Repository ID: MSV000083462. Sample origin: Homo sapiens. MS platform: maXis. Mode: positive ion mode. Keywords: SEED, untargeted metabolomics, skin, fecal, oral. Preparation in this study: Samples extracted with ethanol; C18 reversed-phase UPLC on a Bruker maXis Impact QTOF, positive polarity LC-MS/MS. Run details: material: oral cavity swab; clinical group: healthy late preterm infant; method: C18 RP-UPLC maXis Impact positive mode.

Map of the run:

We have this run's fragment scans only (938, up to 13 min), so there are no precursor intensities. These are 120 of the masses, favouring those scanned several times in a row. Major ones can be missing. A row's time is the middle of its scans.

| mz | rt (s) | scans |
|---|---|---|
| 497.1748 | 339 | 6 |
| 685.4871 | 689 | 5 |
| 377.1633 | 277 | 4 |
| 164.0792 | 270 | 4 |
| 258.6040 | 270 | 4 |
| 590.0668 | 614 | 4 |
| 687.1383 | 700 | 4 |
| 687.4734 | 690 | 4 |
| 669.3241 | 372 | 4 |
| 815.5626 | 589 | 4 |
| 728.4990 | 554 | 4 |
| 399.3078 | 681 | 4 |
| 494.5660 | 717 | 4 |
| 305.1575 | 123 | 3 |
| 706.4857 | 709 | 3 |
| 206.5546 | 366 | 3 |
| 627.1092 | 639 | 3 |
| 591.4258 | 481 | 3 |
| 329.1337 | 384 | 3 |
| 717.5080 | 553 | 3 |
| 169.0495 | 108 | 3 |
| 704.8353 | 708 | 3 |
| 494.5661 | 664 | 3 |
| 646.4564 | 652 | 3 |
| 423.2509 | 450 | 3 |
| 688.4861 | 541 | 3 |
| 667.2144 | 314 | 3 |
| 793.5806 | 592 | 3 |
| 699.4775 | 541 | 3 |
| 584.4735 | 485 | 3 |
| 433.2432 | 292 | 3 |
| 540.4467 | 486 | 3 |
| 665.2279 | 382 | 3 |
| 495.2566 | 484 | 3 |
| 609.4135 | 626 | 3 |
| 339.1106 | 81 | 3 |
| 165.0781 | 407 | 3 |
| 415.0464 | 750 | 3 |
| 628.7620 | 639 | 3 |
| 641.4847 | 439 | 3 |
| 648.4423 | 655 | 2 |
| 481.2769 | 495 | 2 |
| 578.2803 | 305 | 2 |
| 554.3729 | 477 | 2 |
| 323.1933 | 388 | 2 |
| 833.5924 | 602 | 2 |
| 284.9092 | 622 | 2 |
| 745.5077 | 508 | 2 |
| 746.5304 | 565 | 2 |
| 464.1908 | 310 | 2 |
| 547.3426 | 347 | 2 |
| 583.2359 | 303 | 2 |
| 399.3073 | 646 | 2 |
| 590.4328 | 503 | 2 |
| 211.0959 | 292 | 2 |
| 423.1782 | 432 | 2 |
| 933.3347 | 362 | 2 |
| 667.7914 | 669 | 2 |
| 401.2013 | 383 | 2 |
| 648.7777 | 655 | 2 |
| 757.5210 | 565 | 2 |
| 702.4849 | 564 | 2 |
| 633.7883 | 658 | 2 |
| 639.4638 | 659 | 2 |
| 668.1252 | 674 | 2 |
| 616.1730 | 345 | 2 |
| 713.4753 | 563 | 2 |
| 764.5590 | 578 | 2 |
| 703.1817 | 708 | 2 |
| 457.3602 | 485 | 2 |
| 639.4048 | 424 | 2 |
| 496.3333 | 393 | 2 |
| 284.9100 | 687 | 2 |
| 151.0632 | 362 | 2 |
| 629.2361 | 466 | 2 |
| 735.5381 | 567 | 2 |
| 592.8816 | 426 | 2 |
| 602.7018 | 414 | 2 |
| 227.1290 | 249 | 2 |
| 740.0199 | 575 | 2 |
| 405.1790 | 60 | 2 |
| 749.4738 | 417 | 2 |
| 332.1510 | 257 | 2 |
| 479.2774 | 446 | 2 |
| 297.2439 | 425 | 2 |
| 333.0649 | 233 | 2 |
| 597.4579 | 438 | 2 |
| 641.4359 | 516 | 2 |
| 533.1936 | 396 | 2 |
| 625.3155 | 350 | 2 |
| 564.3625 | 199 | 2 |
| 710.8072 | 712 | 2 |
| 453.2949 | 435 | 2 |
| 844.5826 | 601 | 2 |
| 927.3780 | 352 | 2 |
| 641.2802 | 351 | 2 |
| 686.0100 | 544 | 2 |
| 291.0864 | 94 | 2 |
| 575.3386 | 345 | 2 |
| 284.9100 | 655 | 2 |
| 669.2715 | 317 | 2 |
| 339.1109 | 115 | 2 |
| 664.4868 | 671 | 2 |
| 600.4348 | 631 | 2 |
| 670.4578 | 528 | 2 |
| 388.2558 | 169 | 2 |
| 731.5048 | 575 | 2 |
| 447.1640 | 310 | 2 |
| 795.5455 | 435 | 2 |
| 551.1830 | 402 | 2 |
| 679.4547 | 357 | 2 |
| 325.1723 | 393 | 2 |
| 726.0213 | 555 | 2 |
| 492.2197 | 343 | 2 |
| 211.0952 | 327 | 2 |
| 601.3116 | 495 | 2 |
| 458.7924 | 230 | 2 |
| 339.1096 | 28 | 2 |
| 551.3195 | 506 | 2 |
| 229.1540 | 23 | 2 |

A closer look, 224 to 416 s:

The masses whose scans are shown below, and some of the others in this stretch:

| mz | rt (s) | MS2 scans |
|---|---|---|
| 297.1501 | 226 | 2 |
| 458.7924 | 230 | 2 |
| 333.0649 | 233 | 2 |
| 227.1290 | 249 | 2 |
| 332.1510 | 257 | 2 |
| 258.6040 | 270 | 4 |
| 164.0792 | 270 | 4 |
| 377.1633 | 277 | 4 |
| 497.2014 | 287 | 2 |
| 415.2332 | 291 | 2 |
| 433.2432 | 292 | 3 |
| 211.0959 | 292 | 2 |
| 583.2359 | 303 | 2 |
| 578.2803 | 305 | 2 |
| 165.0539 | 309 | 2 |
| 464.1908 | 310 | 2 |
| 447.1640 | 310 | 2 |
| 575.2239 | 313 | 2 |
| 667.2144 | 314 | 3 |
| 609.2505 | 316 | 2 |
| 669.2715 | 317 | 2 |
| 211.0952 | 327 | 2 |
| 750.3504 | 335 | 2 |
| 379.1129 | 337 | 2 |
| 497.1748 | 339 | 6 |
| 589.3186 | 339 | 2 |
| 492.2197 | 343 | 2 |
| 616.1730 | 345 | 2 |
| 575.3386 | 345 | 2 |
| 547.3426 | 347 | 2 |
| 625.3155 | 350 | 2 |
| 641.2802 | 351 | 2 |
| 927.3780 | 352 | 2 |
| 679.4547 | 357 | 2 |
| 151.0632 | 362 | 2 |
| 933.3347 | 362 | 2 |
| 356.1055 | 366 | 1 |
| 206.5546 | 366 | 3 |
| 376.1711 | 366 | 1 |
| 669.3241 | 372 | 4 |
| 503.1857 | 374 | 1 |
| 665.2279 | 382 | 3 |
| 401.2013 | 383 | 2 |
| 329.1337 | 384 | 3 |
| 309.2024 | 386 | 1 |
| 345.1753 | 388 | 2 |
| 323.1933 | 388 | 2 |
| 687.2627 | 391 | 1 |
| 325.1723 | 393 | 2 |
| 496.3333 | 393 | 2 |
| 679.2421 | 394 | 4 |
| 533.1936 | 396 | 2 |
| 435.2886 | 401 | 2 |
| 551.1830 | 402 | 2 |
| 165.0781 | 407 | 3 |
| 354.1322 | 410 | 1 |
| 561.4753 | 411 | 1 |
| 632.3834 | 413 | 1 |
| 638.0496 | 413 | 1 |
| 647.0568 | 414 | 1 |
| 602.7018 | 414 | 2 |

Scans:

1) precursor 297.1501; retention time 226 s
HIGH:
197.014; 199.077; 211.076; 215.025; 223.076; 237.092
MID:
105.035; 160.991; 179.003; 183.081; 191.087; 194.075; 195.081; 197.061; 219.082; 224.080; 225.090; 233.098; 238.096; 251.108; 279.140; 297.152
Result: C19H21O3+; most likely C19H20O3 as [M+H]+. No structure assigned. Estimated probability 0.93.
Ranked candidates: acerogenin E, O=C1CCCCc2ccc(O)c(c2)-c2cc(ccc2O)CC1 as [M+H]+, p=9% | Oc1ccc2cc1-c1cc(ccc1O)CCC(O)CC(O)CC2 as [M+H-H2O]+, p=4% | other, p=87%
Peaks: 297.152 precursor | 279.140 C19H19O2+ (H2O lost) | 251.108 C17H15O2+ (C2H6O lost) | 237.092 C16H13O2+ (C3H8O lost) | 233.098 C17H13O+ | 225.090 C15H13O2+ (C4H8O lost) | 223.076 C15H11O2+ (C4H10O lost) | 219.082 C16H11O+ | 211.076 C14H11O2+ (C5H10O lost) | 199.077 C13H11O2+ (C6H10O lost) | 197.061 C13H9O2+ | 195.081 C14H11O+ | 191.087 C15H11+ | 183.081 C13H11O+ | 105.035 C7H5O+

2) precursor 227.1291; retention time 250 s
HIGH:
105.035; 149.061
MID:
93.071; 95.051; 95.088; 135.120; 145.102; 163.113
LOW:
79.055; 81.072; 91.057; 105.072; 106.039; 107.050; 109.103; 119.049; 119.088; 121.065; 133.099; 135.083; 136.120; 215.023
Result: C12H19O4+; most likely C12H18O4 as [M+H]+. No structure assigned. Estimated probability 0.93.
Peaks: 163.113 C11H15O+ (CH2O2 + H2O lost) | 149.061 C9H9O2+ | 145.102 C11H13+ | 121.065 C8H9O+ | 119.049 C8H7O+ | 109.103 C8H13+ | 107.050 C7H7O+ | 105.072 C8H9+ | 105.035 C7H5O+ | 95.051 C6H7O+ | 93.071 C7H9+ | 81.072 C6H9+ | 79.055 C6H7+

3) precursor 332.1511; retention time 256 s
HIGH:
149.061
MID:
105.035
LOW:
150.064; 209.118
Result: Diethylene glycol dibenzoate, O=C(OCCOCCOC(=O)c1ccccc1)c1ccccc1; C18H18O5, [M+NH4]+. No standard was run. Estimated probability 0.97. Likely class: Benzene and substituted derivatives.
Ranked candidates for C18H18O5 [M+NH4]+: Diethylene glycol dibenzoate, O=C(OCCOCCOC(=O)c1ccccc1)c1ccccc1, p=97% | other, p=3%
Peaks: 209.118 C12H17O3+ | 149.061 C9H9O2+ | 105.035 C7H5O+ benzoyl

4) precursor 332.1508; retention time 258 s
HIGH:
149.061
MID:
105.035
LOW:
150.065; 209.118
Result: Diethylene glycol dibenzoate, O=C(OCCOCCOC(=O)c1ccccc1)c1ccccc1; C18H18O5, [M+NH4]+. No standard was run. Estimated probability 0.97. Likely class: Benzene and substituted derivatives.
Ranked candidates for C18H18O5 [M+NH4]+: Diethylene glycol dibenzoate, O=C(OCCOCCOC(=O)c1ccccc1)c1ccccc1, p=97% | other, p=3%
Peaks: 209.118 C12H17O3+ | 149.061 C9H9O2+ | 105.035 C7H5O+ benzoyl

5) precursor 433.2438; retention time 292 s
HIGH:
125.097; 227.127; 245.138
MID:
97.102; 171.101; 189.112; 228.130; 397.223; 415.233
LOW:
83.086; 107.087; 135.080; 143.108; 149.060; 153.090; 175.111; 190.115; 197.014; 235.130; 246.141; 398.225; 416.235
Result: Tentative composition C21H37O9+.
Peaks: 415.233 C21H35O8+ (H2O lost) | 397.223 C21H33O7+ (2 H2O lost) | 245.138 C12H21O5+ | 227.127 C12H19O4+ | 189.112 C9H17O4+ | 175.111 C12H15O+ | 171.101 C9H15O3+ | 153.090 C9H13O2+ | 149.060 C9H9O2+ | 143.108 C8H15O2+ | 135.080 C9H11O+ | 125.097 C8H13O+ | 107.087 C8H11+ | 97.102 C7H13+ | 83.086 C6H11+

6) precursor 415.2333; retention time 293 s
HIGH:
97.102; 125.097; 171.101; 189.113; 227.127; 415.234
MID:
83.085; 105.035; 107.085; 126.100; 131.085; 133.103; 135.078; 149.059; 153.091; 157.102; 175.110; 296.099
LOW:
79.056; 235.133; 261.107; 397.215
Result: Composition C21H35O8+; not identified further. Estimated probability 0.96.
Peaks: 415.234 precursor | 235.133 C14H19O3+ | 227.127 C12H19O4+ | 189.113 C9H17O4+ | 175.110 C12H15O+ | 171.101 C9H15O3+ | 157.102 C12H13+ | 153.091 C9H13O2+ | 149.059 C9H9O2+ | 133.103 C10H13+ | 131.085 C10H11+ | 125.097 C8H13O+ | 107.085 C8H11+ | 105.035 C7H5O+ | 97.102 C7H13+ | 83.085 C6H11+ | 79.056 C6H7+

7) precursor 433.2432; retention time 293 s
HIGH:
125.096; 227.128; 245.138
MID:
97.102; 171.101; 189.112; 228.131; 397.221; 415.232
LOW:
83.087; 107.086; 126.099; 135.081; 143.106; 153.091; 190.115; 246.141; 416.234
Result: Tentative composition C21H37O9+.
Peaks: 415.232 C21H35O8+ (H2O lost) | 397.221 C21H33O7+ (2 H2O lost) | 245.138 C12H21O5+ | 227.128 C12H19O4+ | 189.112 C9H17O4+ | 171.101 C9H15O3+ | 153.091 C9H13O2+ | 135.081 C9H11O+ | 125.096 C8H13O+ | 107.086 C8H11+ | 97.102 C7H13+ | 83.087 C6H11+

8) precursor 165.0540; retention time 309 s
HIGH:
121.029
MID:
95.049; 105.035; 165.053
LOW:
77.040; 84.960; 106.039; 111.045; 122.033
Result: Composition C9H9O3+; not identified further. Estimated probability 0.99.
Peaks: 165.053 precursor | 121.029 C7H5O2+ (C2H4O lost) | 111.045 C6H7O2+ (C3H2O lost) | 105.035 C7H5O+ (C2H4O2 lost) | 95.049 C6H7O+ (C3H2O2 lost) | 77.040 C6H5+ (C3H4O3 lost)

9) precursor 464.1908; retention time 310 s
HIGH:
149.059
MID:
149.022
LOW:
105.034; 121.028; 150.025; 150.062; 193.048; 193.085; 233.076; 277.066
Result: C23H30NO9+; most likely C23H26O9 as [M+NH4]+. No structure assigned. Estimated probability 0.95. Likely class: Benzene and substituted derivatives.
Ranked candidates for C23H26O9 [M+NH4]+: O=C(OCCOCCOC(=O)c1ccccc1C(=O)OCCOCCO)c1ccccc1 (in silico), p=8% | O=C(OCCOCCOCCOCCOC(=O)c1ccccc1C(=O)O)c1ccccc1 (in silico), p=8% | other, p=84%
Peaks: 193.085 C11H13O3+ | 193.048 C10H9O4+ | 149.059 C9H9O2+ | 149.022 C8H5O3+ | 105.034 C7H5O+

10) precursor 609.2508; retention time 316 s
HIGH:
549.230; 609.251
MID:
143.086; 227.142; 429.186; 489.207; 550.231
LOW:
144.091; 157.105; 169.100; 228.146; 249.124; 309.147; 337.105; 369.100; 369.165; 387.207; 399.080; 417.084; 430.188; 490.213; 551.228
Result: C28H42NaO13+; most likely C28H42O13 as [M+Na]+. No structure assigned. Estimated probability 0.95.
Peaks: 609.251 precursor | 549.230 C26H38NaO11+ (C2H4O2 lost) | 429.186 C22H30NaO7+ | 369.165 C20H26NaO5+ | 249.124 C16H18NaO+ | 143.086 C11H11+

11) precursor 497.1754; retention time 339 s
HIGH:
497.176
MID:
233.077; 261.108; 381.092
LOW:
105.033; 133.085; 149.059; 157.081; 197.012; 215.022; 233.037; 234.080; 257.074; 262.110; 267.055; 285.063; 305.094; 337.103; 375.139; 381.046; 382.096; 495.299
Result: C25H30NaO9+; most likely C25H30O9 as [M+Na]+. No structure assigned. Estimated probability 0.93. Likely class: Benzene and substituted derivatives.
Peaks: 497.176 precursor | 381.092 C19H18NaO7+ | 375.139 C18H24NaO7+ | 337.103 C18H18NaO5+ | 285.063 C12H13O8+ | 261.108 C13H18NaO4+ | 233.077 C11H14NaO4+ | 133.085 C6H13O3+

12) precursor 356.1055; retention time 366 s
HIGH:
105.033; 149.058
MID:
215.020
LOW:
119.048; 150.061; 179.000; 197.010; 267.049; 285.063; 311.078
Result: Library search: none. Formula candidates: C15H19FN3O4S+ 0.46; C12H19N3NaO8+ 0.23.

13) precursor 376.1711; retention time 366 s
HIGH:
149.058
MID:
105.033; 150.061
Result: Composition C20H26NO6+; not identified further. This scan alone may not settle the call. Much of the strong signal is not assigned to this ion.

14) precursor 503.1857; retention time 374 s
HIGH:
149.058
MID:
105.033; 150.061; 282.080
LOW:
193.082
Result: Tentative composition C26H31O10+. This scan alone may not settle the call. Much of the strong signal is not assigned to this ion.

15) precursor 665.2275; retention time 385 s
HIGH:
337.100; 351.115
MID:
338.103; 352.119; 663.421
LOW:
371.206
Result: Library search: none. Formula candidates: C28H41O18+ 0.30.

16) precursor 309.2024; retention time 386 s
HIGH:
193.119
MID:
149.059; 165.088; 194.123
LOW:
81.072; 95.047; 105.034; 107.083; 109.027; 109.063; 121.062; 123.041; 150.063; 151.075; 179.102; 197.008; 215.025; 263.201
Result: Tentative composition C18H29O4+. This scan alone may not settle the call. Much of the strong signal is not assigned to this ion.

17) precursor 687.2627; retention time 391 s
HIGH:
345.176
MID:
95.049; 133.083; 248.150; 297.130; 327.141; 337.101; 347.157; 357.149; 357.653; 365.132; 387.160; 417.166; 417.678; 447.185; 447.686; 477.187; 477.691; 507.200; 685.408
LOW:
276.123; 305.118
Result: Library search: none. No confident formula. Losses from the precursor: C6H12O6 to 507.200.

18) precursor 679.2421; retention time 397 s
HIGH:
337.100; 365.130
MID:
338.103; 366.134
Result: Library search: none. Formula candidates: C36H39O13+ 0.14.

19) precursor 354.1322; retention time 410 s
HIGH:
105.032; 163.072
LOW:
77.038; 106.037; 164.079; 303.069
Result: Tentative composition C18H21NNaO5+. This ion alone may not settle the call. Estimated probability 0.55.
Peaks: 163.072 C8H12NaO2+

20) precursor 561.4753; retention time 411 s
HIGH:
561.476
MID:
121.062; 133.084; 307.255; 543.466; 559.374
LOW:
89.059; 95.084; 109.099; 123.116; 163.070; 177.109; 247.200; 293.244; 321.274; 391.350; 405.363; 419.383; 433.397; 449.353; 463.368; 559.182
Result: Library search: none. No confident formula. Losses from the precursor: H2O to 543.466. Small ions: 89.059 C4H9O2+. Commonly read as 89.059 (polyethylene glycol unit), though other structures fit.

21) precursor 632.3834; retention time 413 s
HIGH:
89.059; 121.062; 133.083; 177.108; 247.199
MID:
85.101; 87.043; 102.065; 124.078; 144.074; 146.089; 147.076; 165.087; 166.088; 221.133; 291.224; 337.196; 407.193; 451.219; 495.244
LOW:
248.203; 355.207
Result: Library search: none. No confident formula. Small ions: 124.078 C7H10NO+, 89.059 C4H9O2+, 87.043 C4H7O2+, 85.101 C6H13+. Commonly read as 89.059 (polyethylene glycol unit), though other structures fit.

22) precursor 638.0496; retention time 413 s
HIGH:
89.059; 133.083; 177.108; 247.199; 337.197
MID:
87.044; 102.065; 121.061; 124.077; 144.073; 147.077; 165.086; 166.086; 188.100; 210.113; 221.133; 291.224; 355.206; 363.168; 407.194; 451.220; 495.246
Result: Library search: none. No confident formula. Small ions: 124.077 C7H10NO+, 89.059 C4H9O2+, 87.044 C4H7O2+. Commonly read as 89.059 (polyethylene glycol unit), though other structures fit.

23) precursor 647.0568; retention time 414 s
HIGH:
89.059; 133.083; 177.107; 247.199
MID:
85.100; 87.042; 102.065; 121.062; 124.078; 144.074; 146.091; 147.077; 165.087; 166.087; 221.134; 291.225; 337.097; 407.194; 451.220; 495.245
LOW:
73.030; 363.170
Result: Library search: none. No confident formula. Small ions: 89.059 C4H9O2+, 87.042 C4H7O2+, 85.100 C6H13+, 73.030 C3H5O2+. Commonly read as 89.059 (polyethylene glycol unit), though other structures fit.

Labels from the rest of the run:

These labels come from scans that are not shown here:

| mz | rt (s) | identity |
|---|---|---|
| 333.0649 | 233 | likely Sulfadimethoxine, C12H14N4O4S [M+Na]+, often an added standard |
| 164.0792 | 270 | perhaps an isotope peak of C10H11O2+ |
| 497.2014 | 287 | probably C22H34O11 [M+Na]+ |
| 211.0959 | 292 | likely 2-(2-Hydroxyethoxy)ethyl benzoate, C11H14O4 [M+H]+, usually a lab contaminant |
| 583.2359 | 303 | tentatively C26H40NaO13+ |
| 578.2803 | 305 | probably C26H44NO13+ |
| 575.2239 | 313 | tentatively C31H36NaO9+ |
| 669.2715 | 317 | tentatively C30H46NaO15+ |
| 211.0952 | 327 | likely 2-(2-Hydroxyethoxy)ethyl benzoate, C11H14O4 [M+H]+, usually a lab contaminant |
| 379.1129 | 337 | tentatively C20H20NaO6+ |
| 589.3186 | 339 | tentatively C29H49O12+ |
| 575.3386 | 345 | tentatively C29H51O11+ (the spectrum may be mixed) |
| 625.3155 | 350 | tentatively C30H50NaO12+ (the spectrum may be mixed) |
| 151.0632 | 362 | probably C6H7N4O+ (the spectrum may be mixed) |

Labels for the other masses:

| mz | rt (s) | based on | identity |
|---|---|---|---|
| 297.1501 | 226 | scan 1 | probably C19H20O3 [M+H]+ |
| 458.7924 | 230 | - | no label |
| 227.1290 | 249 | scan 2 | probably C12H18O4 [M+H]+ |
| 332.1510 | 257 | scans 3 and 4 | Diethylene glycol dibenzoate, C18H18O5 [M+NH4]+, usually a lab contaminant |
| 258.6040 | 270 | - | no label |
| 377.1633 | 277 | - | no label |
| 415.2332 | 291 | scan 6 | C21H35O8+ |
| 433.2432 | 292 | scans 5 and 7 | tentatively C21H37O9+ |
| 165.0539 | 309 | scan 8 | C9H9O3+ |
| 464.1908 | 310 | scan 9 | probably C23H26O9 [M+NH4]+ |
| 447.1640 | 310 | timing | probably [M+H]+ of the molecule that gives 464.1908 (C23H26O9) |
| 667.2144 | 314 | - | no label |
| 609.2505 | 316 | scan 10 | probably C28H42O13 [M+Na]+ |
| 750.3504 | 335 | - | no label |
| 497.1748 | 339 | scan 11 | probably C25H30O9 [M+Na]+ |
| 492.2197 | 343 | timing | probably [M+NH4]+ of the molecule that gives 497.1748 (C25H30O9) |
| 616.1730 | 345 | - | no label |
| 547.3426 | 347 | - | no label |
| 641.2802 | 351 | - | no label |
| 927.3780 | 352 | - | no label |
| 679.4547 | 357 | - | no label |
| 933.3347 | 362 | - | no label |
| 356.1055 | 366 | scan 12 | no label |
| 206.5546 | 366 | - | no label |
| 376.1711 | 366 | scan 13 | probably C20H26NO6+ (the spectrum may be mixed) |
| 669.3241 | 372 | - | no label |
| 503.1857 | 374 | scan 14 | tentatively C26H31O10+ (the spectrum may be mixed) |
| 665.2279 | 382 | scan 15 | no label |
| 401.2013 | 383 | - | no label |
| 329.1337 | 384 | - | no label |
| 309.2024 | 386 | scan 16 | tentatively C18H29O4+ (the spectrum may be mixed) |
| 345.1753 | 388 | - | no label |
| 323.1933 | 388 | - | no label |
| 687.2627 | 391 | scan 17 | no label |
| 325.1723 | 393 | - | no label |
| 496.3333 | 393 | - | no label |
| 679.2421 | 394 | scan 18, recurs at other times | no label (perhaps background, or a peak's tail) |
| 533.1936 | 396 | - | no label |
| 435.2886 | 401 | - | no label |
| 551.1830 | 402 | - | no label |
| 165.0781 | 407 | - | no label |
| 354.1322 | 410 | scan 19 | tentatively C18H21NNaO5+ |
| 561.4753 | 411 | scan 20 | no label |
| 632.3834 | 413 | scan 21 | no label |
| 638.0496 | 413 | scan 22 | no label |
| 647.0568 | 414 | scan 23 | no label |
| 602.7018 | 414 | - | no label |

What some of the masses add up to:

- At 310 s, 2 masses probably come from one molecule, C23H26O9: 464.1908 [M+NH4]+ and 447.1640 [M+H]+.
- At 339 s, 2 masses probably come from one molecule, C25H30O9: 497.1748 [M+Na]+ and 492.2197 [M+NH4]+.